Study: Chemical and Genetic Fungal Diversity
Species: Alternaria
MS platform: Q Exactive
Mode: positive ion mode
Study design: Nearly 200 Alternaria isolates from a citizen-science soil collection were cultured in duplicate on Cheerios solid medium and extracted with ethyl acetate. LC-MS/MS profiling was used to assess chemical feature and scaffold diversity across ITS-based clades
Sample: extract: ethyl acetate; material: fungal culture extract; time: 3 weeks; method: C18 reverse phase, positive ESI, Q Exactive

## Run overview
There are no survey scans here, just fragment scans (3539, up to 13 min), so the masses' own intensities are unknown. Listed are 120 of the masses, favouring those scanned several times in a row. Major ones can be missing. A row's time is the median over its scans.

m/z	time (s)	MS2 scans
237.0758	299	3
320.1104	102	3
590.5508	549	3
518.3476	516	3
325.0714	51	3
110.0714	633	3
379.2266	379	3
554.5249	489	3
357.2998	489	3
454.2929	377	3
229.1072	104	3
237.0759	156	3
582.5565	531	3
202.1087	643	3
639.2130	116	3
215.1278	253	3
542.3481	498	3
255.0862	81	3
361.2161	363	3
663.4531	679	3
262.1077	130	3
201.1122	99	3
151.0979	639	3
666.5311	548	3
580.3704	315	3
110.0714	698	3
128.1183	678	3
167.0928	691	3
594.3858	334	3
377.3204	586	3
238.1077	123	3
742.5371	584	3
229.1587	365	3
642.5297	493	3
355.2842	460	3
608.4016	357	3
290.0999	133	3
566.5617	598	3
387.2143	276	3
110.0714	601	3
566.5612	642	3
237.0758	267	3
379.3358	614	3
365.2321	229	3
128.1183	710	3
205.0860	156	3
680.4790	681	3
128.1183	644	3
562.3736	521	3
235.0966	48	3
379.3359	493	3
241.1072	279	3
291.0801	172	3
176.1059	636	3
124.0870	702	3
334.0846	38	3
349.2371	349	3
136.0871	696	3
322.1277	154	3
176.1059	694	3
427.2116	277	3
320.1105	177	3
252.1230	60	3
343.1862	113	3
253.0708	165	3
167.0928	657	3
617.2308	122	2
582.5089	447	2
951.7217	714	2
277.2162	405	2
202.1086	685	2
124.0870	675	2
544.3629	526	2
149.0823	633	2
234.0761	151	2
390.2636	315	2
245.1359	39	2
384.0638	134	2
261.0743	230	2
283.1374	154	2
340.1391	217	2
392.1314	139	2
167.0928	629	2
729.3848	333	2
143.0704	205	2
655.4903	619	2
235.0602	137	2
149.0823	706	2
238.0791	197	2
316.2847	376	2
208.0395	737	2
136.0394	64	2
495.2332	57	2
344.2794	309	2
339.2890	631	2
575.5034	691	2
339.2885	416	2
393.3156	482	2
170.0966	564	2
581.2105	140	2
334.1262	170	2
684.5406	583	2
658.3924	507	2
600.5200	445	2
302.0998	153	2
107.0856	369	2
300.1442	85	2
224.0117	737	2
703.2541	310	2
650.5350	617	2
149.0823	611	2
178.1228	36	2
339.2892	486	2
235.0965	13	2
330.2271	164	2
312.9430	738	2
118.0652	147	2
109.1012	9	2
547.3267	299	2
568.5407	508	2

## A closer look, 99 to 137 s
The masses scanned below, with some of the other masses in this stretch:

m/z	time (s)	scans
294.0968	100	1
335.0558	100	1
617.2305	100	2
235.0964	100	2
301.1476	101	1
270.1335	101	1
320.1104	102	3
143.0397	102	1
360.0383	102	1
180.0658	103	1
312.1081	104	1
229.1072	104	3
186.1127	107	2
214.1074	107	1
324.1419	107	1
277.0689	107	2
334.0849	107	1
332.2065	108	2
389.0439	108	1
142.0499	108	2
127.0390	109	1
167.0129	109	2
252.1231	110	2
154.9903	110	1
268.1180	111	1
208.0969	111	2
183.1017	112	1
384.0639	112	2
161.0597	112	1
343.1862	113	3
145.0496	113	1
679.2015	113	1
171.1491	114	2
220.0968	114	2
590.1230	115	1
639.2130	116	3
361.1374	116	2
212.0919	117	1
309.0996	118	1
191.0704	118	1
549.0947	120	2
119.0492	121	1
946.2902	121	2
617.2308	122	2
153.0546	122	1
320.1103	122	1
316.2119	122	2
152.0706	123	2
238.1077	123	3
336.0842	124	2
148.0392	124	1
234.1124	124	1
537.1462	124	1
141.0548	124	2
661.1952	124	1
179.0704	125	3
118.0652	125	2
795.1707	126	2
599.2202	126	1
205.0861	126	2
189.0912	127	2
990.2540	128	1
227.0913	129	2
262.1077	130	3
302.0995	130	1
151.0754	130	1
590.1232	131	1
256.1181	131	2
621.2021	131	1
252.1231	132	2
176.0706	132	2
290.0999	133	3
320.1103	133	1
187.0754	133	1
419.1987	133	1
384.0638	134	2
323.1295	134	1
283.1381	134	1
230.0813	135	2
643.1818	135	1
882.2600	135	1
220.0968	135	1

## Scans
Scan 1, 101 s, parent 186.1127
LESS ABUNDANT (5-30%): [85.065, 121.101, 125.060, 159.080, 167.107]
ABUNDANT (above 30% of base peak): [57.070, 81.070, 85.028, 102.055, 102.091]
C9H16NO3+; most likely C9H15NO3 as [M+H]+. No structure assigned. Estimated probability 0.82.
Candidates for C9H15NO3 [M+H]+, with the chance of each: CC(=O)CC(=O)NC(=O)CC(C)C (in silico): 0.07 | 2-methyl-N-(3-oxobutanoyl)butanamide, CCC(C)C(=O)NC(=O)CC(C)=O: 0.06 | N-(3-oxobutanoyl)pentanamide, CCCCC(=O)NC(=O)CC(C)=O: 0.04 | none of these: 0.83
Peak assignments: 57.070 C4H9+ | 81.070 C6H9+ | 85.028 C4H5O2+ | 85.065 C5H9O+ | 102.055 C4H8NO2+ (loss of C5H8O) | 102.091 C5H12NO+ (loss of C4H4O2) | 125.060 C7H9O2+ (loss of C2H7NO)

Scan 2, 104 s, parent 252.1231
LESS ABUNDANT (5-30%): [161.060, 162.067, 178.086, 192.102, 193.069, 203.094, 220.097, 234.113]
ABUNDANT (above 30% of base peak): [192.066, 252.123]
Ion formula C13H18NO4+; adduct and structure open. Estimated probability 0.99.
Peak assignments: 161.060 C10H9O2+ (loss of C3H9NO2) | 178.086 C10H12NO2+ (loss of C3H6O2) | 192.066 C10H10NO3+ (loss of C3H8O) | 192.102 C11H14NO2+ (loss of C2H4O2) | 203.094 C12H13NO2+• | 220.097 C12H14NO3+ (loss of CH4O) | 234.113 C13H16NO3+ (loss of H2O) | 252.123 C13H18NO4+ precursor

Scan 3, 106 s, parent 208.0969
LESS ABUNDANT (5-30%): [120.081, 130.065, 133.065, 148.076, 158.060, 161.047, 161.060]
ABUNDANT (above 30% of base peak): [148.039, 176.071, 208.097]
C11H14NO3+; most likely C11H13NO3 as [M+H]+. No structure assigned. Estimated probability 0.81.
Peak assignments: 120.081 C8H10N+ (loss of C3H4O3) | 130.065 C9H8N+ (loss of C2H6O3) | 133.065 C9H9O+ (loss of C2H5NO2) | 148.039 C8H6NO2+ (loss of C3H8O) | 148.076 C9H10NO+ (loss of C2H4O2) | 158.060 C10H8NO+ | 161.060 C10H9O2+ (loss of CH5NO) | 176.071 C10H10NO2+ (loss of CH4O) | 208.097 C11H14NO3+ precursor

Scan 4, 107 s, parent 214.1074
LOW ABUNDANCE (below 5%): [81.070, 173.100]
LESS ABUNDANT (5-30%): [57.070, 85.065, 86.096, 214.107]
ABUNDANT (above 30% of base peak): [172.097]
C10H16NO4+; most likely C10H15NO4 as [M+H]+. No structure assigned. Estimated probability 0.78.
Peak assignments: 57.070 C4H9+ | 85.065 C5H9O+ | 86.096 C5H12N+ | 172.097 C8H14NO3+ (loss of C2H2O) | 214.107 C10H16NO4+ precursor

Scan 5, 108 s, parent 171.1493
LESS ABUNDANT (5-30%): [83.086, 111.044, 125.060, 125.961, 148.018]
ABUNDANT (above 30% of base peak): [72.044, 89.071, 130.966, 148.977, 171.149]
Ion formula probably C9H19N2O+.

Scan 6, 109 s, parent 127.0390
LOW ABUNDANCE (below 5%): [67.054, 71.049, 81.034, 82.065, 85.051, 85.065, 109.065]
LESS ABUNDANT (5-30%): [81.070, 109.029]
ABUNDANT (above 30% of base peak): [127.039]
Ion formula C6H7O3+; adduct and structure open. Estimated probability 1.00.
Peak assignments: 71.049 C4H7O+ (loss of C2O2) | 81.034 C5H5O+ (loss of CH2O2) | 109.029 C6H5O2+ (loss of H2O) | 127.039 C6H7O3+ precursor

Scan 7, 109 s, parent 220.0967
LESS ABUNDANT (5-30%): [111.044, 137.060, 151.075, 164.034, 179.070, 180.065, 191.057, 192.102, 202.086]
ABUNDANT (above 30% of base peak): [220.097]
Ion formula C12H14NO3+; adduct and structure open. Estimated probability 0.99.
Peak assignments: 111.044 C6H7O2+ | 137.060 C8H9O2+ (loss of C4H5NO) | 151.075 C9H11O2+ (loss of C3H3NO) | 164.034 C8H6NO3+ (loss of C4H8) | 179.070 C10H11O3+ (loss of C2H3N) | 180.065 C9H10NO3+ (loss of C3H4) | 192.102 C11H14NO2+ (loss of CO) | 202.086 C12H12NO2+ (loss of H2O) | 220.097 C12H14NO3+ precursor

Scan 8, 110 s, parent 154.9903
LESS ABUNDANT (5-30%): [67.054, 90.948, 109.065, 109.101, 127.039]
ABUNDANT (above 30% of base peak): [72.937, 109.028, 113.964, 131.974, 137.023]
Likely iron adduct ion: FeC4H7N2O+. Estimated probability 0.93.

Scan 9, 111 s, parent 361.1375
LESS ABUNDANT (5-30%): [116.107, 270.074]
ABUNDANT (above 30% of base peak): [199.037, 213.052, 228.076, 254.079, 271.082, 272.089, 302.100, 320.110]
Ion formula probably C16H22N2NaO6+. Another ion of the same compound would help confirm this. Estimated probability 0.73.
Peak assignments: 116.107 C6H14NO+ | 199.037 C10H8NaO3+ | 213.052 C11H10NaO3+ | 228.076 C12H13NaO3+• | 254.079 C13H13NNaO3+ | 270.074 C13H13NNaO4+ (loss of C3H9NO2) | 271.082 C13H14NNaO4+• | 272.089 C13H15NNaO4+ (loss of C3H7NO2) | 302.100 C14H17NNaO5+ (loss of C2H5NO) | 320.110 C14H19NNaO6+ (loss of C2H3N)

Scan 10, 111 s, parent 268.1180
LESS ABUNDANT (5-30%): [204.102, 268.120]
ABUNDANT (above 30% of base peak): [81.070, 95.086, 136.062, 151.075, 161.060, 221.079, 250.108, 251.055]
Ion formula probably C13H18NO5+. Estimated probability 0.76.
Peak assignments: 81.070 C6H9+ | 95.086 C7H11+ | 151.075 C9H11O2+ | 161.060 C10H9O2+ | 204.102 C12H14NO2+ (loss of CH2O2 + H2O) | 250.108 C13H16NO4+ (loss of H2O) | 268.120 C13H18NO5+ precursor

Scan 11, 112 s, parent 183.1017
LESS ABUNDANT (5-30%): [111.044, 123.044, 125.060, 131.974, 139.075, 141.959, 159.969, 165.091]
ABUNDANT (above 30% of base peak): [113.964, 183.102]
C10H15O3+; most likely C10H14O3 as [M+H]+. No structure assigned. Estimated probability 0.80.
Candidates for C10H14O3 [M+H]+, with the chance of each: Ramulosin, CC1CC2CCCC(O)=C2C(=O)O1: 0.10 | none of these: 0.90
Peak assignments: 111.044 C6H7O2+ (loss of C4H8O) | 123.044 C7H7O2+ (loss of C3H8O) | 125.060 C7H9O2+ (loss of C3H6O) | 139.075 C8H11O2+ (loss of C2H4O) | 165.091 C10H13O2+ (loss of H2O) | 183.102 C10H15O3+ precursor

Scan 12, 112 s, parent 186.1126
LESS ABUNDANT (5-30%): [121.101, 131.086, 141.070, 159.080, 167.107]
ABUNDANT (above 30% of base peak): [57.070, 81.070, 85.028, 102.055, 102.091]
C9H16NO3+; most likely C9H15NO3 as [M+H]+. No structure assigned. Estimated probability 0.81.
Candidates for C9H15NO3 [M+H]+, with the chance of each: CC(=O)CC(=O)NC(=O)CC(C)C (in silico): 0.07 | 2-methyl-N-(3-oxobutanoyl)butanamide, CCC(C)C(=O)NC(=O)CC(C)=O: 0.06 | N-(3-oxobutanoyl)pentanamide, CCCCC(=O)NC(=O)CC(C)=O: 0.04 | none of these: 0.83
Peak assignments: 57.070 C4H9+ | 81.070 C6H9+ | 85.028 C4H5O2+ | 102.055 C4H8NO2+ (loss of C5H8O) | 102.091 C5H12NO+ (loss of C4H4O2)

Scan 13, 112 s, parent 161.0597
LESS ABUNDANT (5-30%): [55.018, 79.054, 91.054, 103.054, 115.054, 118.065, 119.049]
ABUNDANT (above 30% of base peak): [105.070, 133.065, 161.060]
Ion formula C10H9O2+; adduct and structure open. Estimated probability 1.00.
Peak assignments: 55.018 C3H3O+ | 79.054 C6H7+ (loss of C4H2O2) | 91.054 C7H7+ (loss of C3H2O2) | 103.054 C8H7+ (loss of C2H2O2) | 105.070 C8H9+ (loss of C2O2) | 115.054 C9H7+ (loss of CH2O2) | 119.049 C8H7O+ (loss of C2H2O) | 133.065 C9H9O+ (loss of CO) | 161.060 C10H9O2+ precursor

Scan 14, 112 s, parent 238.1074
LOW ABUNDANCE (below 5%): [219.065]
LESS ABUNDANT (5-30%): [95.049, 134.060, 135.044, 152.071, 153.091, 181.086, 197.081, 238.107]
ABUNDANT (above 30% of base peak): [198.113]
Ion formula C12H16NO4+; adduct and structure open. Estimated probability 0.98.
Peak assignments: 95.049 C6H7O+ | 134.060 C8H8NO+ | 135.044 C8H7O2+ | 152.071 C8H10NO2+ (loss of C4H6O2) | 153.091 C9H13O2+ (loss of C3H3NO2) | 181.086 C10H13O3+ (loss of C2H3NO) | 197.081 C10H13O4+ (loss of C2H3N) | 238.107 C12H16NO4+ precursor

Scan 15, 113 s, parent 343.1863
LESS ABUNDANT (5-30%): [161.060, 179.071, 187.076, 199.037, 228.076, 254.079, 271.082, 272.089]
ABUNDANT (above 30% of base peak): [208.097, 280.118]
C16H27N2O6+; most likely C16H23NO6 as [M+NH4]+. No structure assigned. Estimated probability 0.77.
Peak assignments: 161.060 C10H9O2+ | 179.071 C10H11O3+ | 187.076 C12H11O2+ | 208.097 C11H14NO3+ | 254.079 C12H14O6+• | 280.118 C14H18NO5+

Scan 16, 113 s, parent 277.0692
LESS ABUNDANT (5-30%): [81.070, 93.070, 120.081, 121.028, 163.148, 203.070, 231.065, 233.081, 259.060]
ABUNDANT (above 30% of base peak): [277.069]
Precursor loses CO2 to 233.081. By mass alone: 93.070 C7H9+, 81.070 C6H9+.

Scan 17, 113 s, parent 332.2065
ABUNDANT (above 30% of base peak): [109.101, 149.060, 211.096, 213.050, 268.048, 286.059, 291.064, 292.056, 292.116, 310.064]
Ion formula probably C16H30NO6+. A better scan would help confirm this. Much of the strong signal is not assigned to this ion.

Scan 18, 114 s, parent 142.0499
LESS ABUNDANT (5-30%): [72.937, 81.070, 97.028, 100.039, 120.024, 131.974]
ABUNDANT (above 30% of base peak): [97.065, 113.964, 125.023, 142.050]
Ion formula C6H8NO3+; adduct and structure open. A better scan would help confirm this.

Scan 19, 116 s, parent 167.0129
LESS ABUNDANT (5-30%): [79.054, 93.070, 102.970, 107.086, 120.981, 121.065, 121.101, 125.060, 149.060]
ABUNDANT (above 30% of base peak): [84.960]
Likely calcium adduct ion: CaC5H7N2O2+. A better scan would help confirm this. Estimated probability 0.87.

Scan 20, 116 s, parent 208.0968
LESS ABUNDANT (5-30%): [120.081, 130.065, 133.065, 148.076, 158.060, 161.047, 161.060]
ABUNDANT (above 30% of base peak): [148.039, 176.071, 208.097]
C11H14NO3+; most likely C11H13NO3 as [M+H]+. No structure assigned. Estimated probability 0.81.
Peak assignments: 120.081 C8H10N+ (loss of C3H4O3) | 130.065 C9H8N+ (loss of C2H6O3) | 133.065 C9H9O+ (loss of C2H5NO2) | 148.039 C8H6NO2+ (loss of C3H8O) | 148.076 C9H10NO+ (loss of C2H4O2) | 158.060 C10H8NO+ | 161.060 C10H9O2+ (loss of CH5NO) | 176.071 C10H10NO2+ (loss of CH4O) | 208.097 C11H14NO3+ precursor

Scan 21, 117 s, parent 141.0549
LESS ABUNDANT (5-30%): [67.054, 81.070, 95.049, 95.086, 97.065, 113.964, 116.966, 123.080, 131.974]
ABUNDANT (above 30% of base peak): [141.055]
C7H9O3+; most likely C7H8O3 as [M+H]+. No structure assigned. Estimated probability 0.73.
Peak assignments: 67.054 C5H7+ (loss of C2H2O3) | 95.049 C6H7O+ (loss of CH2O2) | 97.065 C6H9O+ (loss of CO2) | 141.055 C7H9O3+ precursor

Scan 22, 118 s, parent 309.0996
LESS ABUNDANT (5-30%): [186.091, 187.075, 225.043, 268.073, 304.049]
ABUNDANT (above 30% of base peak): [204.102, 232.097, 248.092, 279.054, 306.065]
No annotation.

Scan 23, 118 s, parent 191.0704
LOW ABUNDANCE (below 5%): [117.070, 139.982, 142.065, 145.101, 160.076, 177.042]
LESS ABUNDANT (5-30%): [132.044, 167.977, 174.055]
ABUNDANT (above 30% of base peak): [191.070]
Ion formula probably C11H11O3+. A better scan would help confirm this.

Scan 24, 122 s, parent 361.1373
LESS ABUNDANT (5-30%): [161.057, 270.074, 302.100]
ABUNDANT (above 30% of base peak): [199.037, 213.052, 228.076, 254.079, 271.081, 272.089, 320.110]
Ion formula probably C16H22N2NaO6+. Another ion of the same compound would help confirm this. Estimated probability 0.76.
Peak assignments: 161.057 C8H10NaO2+ | 199.037 C10H8NaO3+ | 213.052 C11H10NaO3+ | 228.076 C12H13NaO3+• | 254.079 C13H13NNaO3+ | 270.074 C13H13NNaO4+ (loss of C3H9NO2) | 271.081 C13H14NNaO4+• | 272.089 C13H15NNaO4+ (loss of C3H7NO2) | 302.100 C14H17NNaO5+ (loss of C2H5NO) | 320.110 C14H19NNaO6+ (loss of C2H3N)

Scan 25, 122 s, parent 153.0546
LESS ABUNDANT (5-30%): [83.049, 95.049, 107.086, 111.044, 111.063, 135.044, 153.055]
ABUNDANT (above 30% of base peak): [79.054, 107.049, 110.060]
C8H9O3+; most likely C8H8O3 as [M+H]+. No structure assigned. Estimated probability 0.95.
Candidates for C8H8O3 [M+H]+, with the chance of each: 6,8a-dihydro-4aH-pyrano[3,2-b]pyran-2-one, O=C1C=CC2OCC=CC2O1: 0.06 | CC1OC1C=C1C=CC(=O)O1 (in silico): 0.06 | 5-[(E)-4-hydroxybut-2-enylidene]furan-2-one, O=C1C=CC(=CC=CCO)O1: 0.03 | none of these: 0.85
Peak assignments: 79.054 C6H7+ (loss of C2H2O3) | 83.049 C5H7O+ (loss of C3H2O2) | 95.049 C6H7O+ (loss of C2H2O2) | 107.049 C7H7O+ (loss of CH2O2) | 111.044 C6H7O2+ (loss of C2H2O) | 135.044 C8H7O2+ (loss of H2O) | 153.055 C8H9O3+ precursor

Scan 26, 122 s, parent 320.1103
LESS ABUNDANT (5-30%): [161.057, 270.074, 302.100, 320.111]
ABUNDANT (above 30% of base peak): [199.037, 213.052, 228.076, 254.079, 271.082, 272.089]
C14H19NNaO6+; most likely C14H19NO6 as [M+Na]+. No structure assigned. Estimated probability 0.81.
Peak assignments: 161.057 C8H10NaO2+ | 199.037 C10H8NaO3+ | 213.052 C11H10NaO3+ | 228.076 C12H13NaO3+• | 272.089 C13H15NNaO4+ (loss of CH4O2) | 302.100 C14H17NNaO5+ (loss of H2O) | 320.111 C14H19NNaO6+ precursor

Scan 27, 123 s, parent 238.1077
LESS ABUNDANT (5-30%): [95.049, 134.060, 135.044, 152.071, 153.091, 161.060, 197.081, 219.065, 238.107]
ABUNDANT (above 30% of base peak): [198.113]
Ion formula C12H16NO4+; adduct and structure open. Estimated probability 0.98.
Peak assignments: 95.049 C6H7O+ | 134.060 C8H8NO+ | 135.044 C8H7O2+ | 152.071 C8H10NO2+ (loss of C4H6O2) | 153.091 C9H13O2+ (loss of C3H3NO2) | 161.060 C10H9O2+ (loss of C2H7NO2) | 197.081 C10H13O4+ (loss of C2H3N) | 238.107 C12H16NO4+ precursor

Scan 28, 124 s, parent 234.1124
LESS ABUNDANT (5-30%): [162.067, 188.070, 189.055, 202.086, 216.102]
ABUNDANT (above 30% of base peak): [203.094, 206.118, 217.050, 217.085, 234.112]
Ion formula C13H16NO3+; adduct and structure open. Estimated probability 0.97.
Peak assignments: 162.067 C10H10O2+• | 188.070 C11H10NO2+ (loss of C2H6O) | 189.055 C11H9O3+ (loss of C2H7N) | 202.086 C12H12NO2+ (loss of CH4O) | 203.094 C12H13NO2+• | 206.118 C12H16NO2+ (loss of CO) | 216.102 C13H14NO2+ (loss of H2O) | 217.085 C13H13O3+ (loss of NH3) | 234.112 C13H16NO3+ precursor

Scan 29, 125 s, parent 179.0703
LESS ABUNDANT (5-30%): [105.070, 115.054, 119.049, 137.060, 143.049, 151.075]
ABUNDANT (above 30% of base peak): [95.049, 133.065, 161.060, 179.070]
Ion formula C10H11O3+; adduct and structure open. Estimated probability 1.00.
Peak assignments: 95.049 C6H7O+ (loss of C4H4O2) | 105.070 C8H9+ (loss of C2H2O3) | 115.054 C9H7+ (loss of CH2O2 + H2O) | 119.049 C8H7O+ (loss of C2H4O2) | 133.065 C9H9O+ (loss of CH2O2) | 137.060 C8H9O2+ (loss of C2H2O) | 143.049 C10H7O+ (loss of 2 H2O) | 151.075 C9H11O2+ (loss of CO) | 161.060 C10H9O2+ (loss of H2O) | 179.070 C10H11O3+ precursor

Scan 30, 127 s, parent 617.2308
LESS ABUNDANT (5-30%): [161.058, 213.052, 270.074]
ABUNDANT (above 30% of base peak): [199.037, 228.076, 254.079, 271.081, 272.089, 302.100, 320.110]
Comes out with scan 26, and the two masses fit one molecule, C14H19NO6, as [M+Na]+ there and [2M+Na]+ here. So this ion is probably C28H38N2NaO12+.
Peak assignments: 161.058 C8H10NaO2+ | 199.037 C10H8NaO3+ | 213.052 C11H10NaO3+ | 228.076 C12H13NaO3+• | 254.079 C13H13NNaO3+ | 270.074 C13H13NNaO4+ | 271.081 C12H15O7+ | 272.089 C13H15NNaO4+ | 302.100 C14H17NNaO5+ | 320.110 C14H19NNaO6+

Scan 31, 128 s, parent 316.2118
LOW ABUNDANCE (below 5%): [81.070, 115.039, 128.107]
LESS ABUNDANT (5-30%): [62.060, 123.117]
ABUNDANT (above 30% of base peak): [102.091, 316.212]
C16H30NO5+; most likely C16H29NO5 as [M+H]+. No structure assigned. Estimated probability 0.91.
Candidates for C16H29NO5 [M+H]+, with the chance of each: COC(=O)CCC(=O)OCCN1C(C)(C)CC(O)CC1(C)C: 0.11 | CC1(C)CC(OC(=O)CCCC(=O)O)CC(C)(C)N1CCO (in silico): 0.03 | COC(=O)CCC(=O)OC1CC(C)(C)N(CCO)C(C)(C)C1 (in silico): 0.03 | none of these: 0.83
Peak assignments: 62.060 C2H8NO+ | 81.070 C6H9+ | 102.091 C5H12NO+ | 123.117 C9H15+ | 316.212 C16H30NO5+ precursor

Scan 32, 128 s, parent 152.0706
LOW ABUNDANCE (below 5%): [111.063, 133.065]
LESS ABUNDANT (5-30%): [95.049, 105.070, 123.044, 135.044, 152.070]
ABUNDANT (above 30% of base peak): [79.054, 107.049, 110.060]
Ion formula C8H10NO2+; adduct and structure open. Estimated probability 1.00.
Peak assignments: 79.054 C6H7+ (loss of C2H3NO2) | 95.049 C6H7O+ (loss of C2H3NO) | 107.049 C7H7O+ (loss of CH3NO) | 110.060 C6H8NO+ (loss of C2H2O) | 123.044 C7H7O2+ (loss of CH3N) | 135.044 C8H7O2+ (loss of NH3) | 152.070 C8H10NO2+ precursor

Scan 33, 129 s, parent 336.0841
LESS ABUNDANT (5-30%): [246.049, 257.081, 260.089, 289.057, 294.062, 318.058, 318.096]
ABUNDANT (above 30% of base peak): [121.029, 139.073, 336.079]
Comes out with scan 26, and the two masses fit one molecule, C14H19NO6, as [M+Na]+ there and [M+K]+ here. Without that clue: Tentative formulas, best first: C17H15NNaO5+, score 0.12.

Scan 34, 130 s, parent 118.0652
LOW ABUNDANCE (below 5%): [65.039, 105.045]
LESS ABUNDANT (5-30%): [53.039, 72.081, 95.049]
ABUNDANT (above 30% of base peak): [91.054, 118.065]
Ion formula C8H8N+; adduct and structure open. Estimated probability 1.00.
Peak assignments: 53.039 C4H5+ (loss of C4H3N) | 91.054 C7H7+ (loss of HCN) | 118.065 C8H8N+ precursor

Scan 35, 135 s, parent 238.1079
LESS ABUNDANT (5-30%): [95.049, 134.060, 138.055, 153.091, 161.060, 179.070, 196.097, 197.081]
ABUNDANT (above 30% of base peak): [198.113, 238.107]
Ion formula C12H16NO4+; adduct and structure open. Estimated probability 0.98.
Peak assignments: 95.049 C6H7O+ | 134.060 C8H8NO+ | 138.055 C7H8NO2+ | 153.091 C9H13O2+ (loss of C3H3NO2) | 161.060 C10H9O2+ (loss of C2H7NO2) | 179.070 C10H11O3+ (loss of C2H5NO) | 196.097 C10H14NO3+ (loss of C2H2O) | 197.081 C10H13O4+ (loss of C2H3N) | 238.107 C12H16NO4+ precursor

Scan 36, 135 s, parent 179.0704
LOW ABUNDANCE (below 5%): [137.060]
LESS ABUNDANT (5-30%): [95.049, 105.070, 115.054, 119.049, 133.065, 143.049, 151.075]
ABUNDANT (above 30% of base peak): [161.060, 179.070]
Ion formula C10H11O3+; adduct and structure open. A better scan would help confirm this. Estimated probability 0.97.
Peak assignments: 95.049 C6H7O+ (loss of C4H4O2) | 105.070 C8H9+ (loss of C2H2O3) | 115.054 C9H7+ (loss of CH2O2 + H2O) | 119.049 C8H7O+ (loss of C2H4O2) | 133.065 C9H9O+ (loss of CH2O2) | 137.060 C8H9O2+ (loss of C2H2O) | 143.049 C10H7O+ (loss of 2 H2O) | 151.075 C9H11O2+ (loss of CO) | 161.060 C10H9O2+ (loss of H2O) | 179.070 C10H11O3+ precursor

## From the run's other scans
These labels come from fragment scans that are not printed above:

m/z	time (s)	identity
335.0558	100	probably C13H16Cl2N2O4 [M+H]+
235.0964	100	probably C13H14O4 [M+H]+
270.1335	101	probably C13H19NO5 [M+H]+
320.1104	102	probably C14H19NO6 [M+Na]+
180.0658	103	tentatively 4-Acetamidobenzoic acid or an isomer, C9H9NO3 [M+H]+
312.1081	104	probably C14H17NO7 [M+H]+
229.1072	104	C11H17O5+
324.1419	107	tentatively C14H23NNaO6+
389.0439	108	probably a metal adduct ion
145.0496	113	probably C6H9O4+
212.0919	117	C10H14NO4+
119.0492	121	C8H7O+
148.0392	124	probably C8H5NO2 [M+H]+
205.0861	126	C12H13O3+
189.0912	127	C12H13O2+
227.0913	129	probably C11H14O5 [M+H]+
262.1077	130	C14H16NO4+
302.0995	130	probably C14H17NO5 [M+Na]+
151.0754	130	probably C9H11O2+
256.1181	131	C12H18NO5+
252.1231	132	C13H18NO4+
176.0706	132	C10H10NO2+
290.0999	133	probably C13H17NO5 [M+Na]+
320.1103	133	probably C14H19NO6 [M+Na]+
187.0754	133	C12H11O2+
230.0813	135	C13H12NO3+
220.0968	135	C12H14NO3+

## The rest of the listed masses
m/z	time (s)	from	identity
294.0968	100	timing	probably [M+H-H2O]+ of the molecule that gives 312.1081 (C14H17NO7)
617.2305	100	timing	probably [2M+Na]+ of the molecule that gives 320.1104 (C14H19NO6)
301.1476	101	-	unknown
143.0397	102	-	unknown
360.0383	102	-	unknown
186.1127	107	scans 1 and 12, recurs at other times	probably C9H15NO3 [M+H]+ (perhaps background, or a peak's tail)
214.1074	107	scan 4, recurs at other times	probably C10H15NO4 [M+H]+ (perhaps background, or a peak's tail)
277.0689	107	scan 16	unknown
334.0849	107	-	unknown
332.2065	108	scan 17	tentatively C16H30NO6+ (the spectrum may be mixed)
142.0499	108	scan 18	probably C6H8NO3+
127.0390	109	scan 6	C6H7O3+
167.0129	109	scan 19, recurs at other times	probably a calcium adduct ion (perhaps background, or a peak's tail)
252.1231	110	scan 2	C13H18NO4+
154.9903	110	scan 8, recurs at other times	probably an iron adduct ion (perhaps background, or a peak's tail)
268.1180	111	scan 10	tentatively C13H18NO5+
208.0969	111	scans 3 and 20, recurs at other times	probably C11H13NO3 [M+H]+ (perhaps background, or a peak's tail)
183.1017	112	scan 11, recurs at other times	probably C10H14O3 [M+H]+ (perhaps background, or a peak's tail)
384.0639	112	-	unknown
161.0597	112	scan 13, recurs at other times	C10H9O2+ (perhaps background, or a peak's tail)
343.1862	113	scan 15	probably C16H23NO6 [M+NH4]+
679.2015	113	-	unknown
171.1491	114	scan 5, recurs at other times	tentatively C9H19N2O+ (perhaps background, or a peak's tail)
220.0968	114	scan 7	C12H14NO3+
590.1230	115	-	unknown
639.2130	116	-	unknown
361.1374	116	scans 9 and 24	tentatively C16H22N2NaO6+
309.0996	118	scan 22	unknown
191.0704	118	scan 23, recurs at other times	tentatively C11H11O3+ (perhaps background, or a peak's tail)
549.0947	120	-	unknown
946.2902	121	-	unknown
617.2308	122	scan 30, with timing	probably [2M+Na]+ of the molecule that gives 320.1103 (C14H19NO6)
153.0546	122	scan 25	probably C8H8O3 [M+H]+
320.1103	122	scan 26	probably C14H19NO6 [M+Na]+
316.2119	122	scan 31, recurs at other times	probably C16H29NO5 [M+H]+ (perhaps background, or a peak's tail)
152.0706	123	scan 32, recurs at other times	C8H10NO2+ (perhaps background, or a peak's tail)
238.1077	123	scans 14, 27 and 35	C12H16NO4+
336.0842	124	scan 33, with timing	probably [M+K]+ of the molecule that gives 320.1103 (C14H19NO6)
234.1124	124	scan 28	C13H16NO3+
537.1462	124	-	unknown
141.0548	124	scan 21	probably C7H8O3 [M+H]+
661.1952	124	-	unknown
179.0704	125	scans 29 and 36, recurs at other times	C10H11O3+ (perhaps background, or a peak's tail)
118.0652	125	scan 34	C8H8N+
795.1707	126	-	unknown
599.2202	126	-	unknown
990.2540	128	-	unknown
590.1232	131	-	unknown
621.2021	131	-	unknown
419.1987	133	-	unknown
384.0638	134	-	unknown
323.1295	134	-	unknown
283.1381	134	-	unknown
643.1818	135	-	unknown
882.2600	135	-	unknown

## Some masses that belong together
- At 102 s, 2 masses probably come from one molecule, C14H19NO6: 320.1104 [M+Na]+ and 617.2305 [2M+Na]+.
- At 104 s, 2 masses probably come from one molecule, C14H17NO7: 312.1081 [M+H]+ and 294.0968 [M+H-H2O]+.
- At 122 s, 3 masses probably come from one molecule, C14H19NO6: 320.1103 [M+Na]+, 336.0842 [M+K]+ and 617.2308 [2M+Na]+.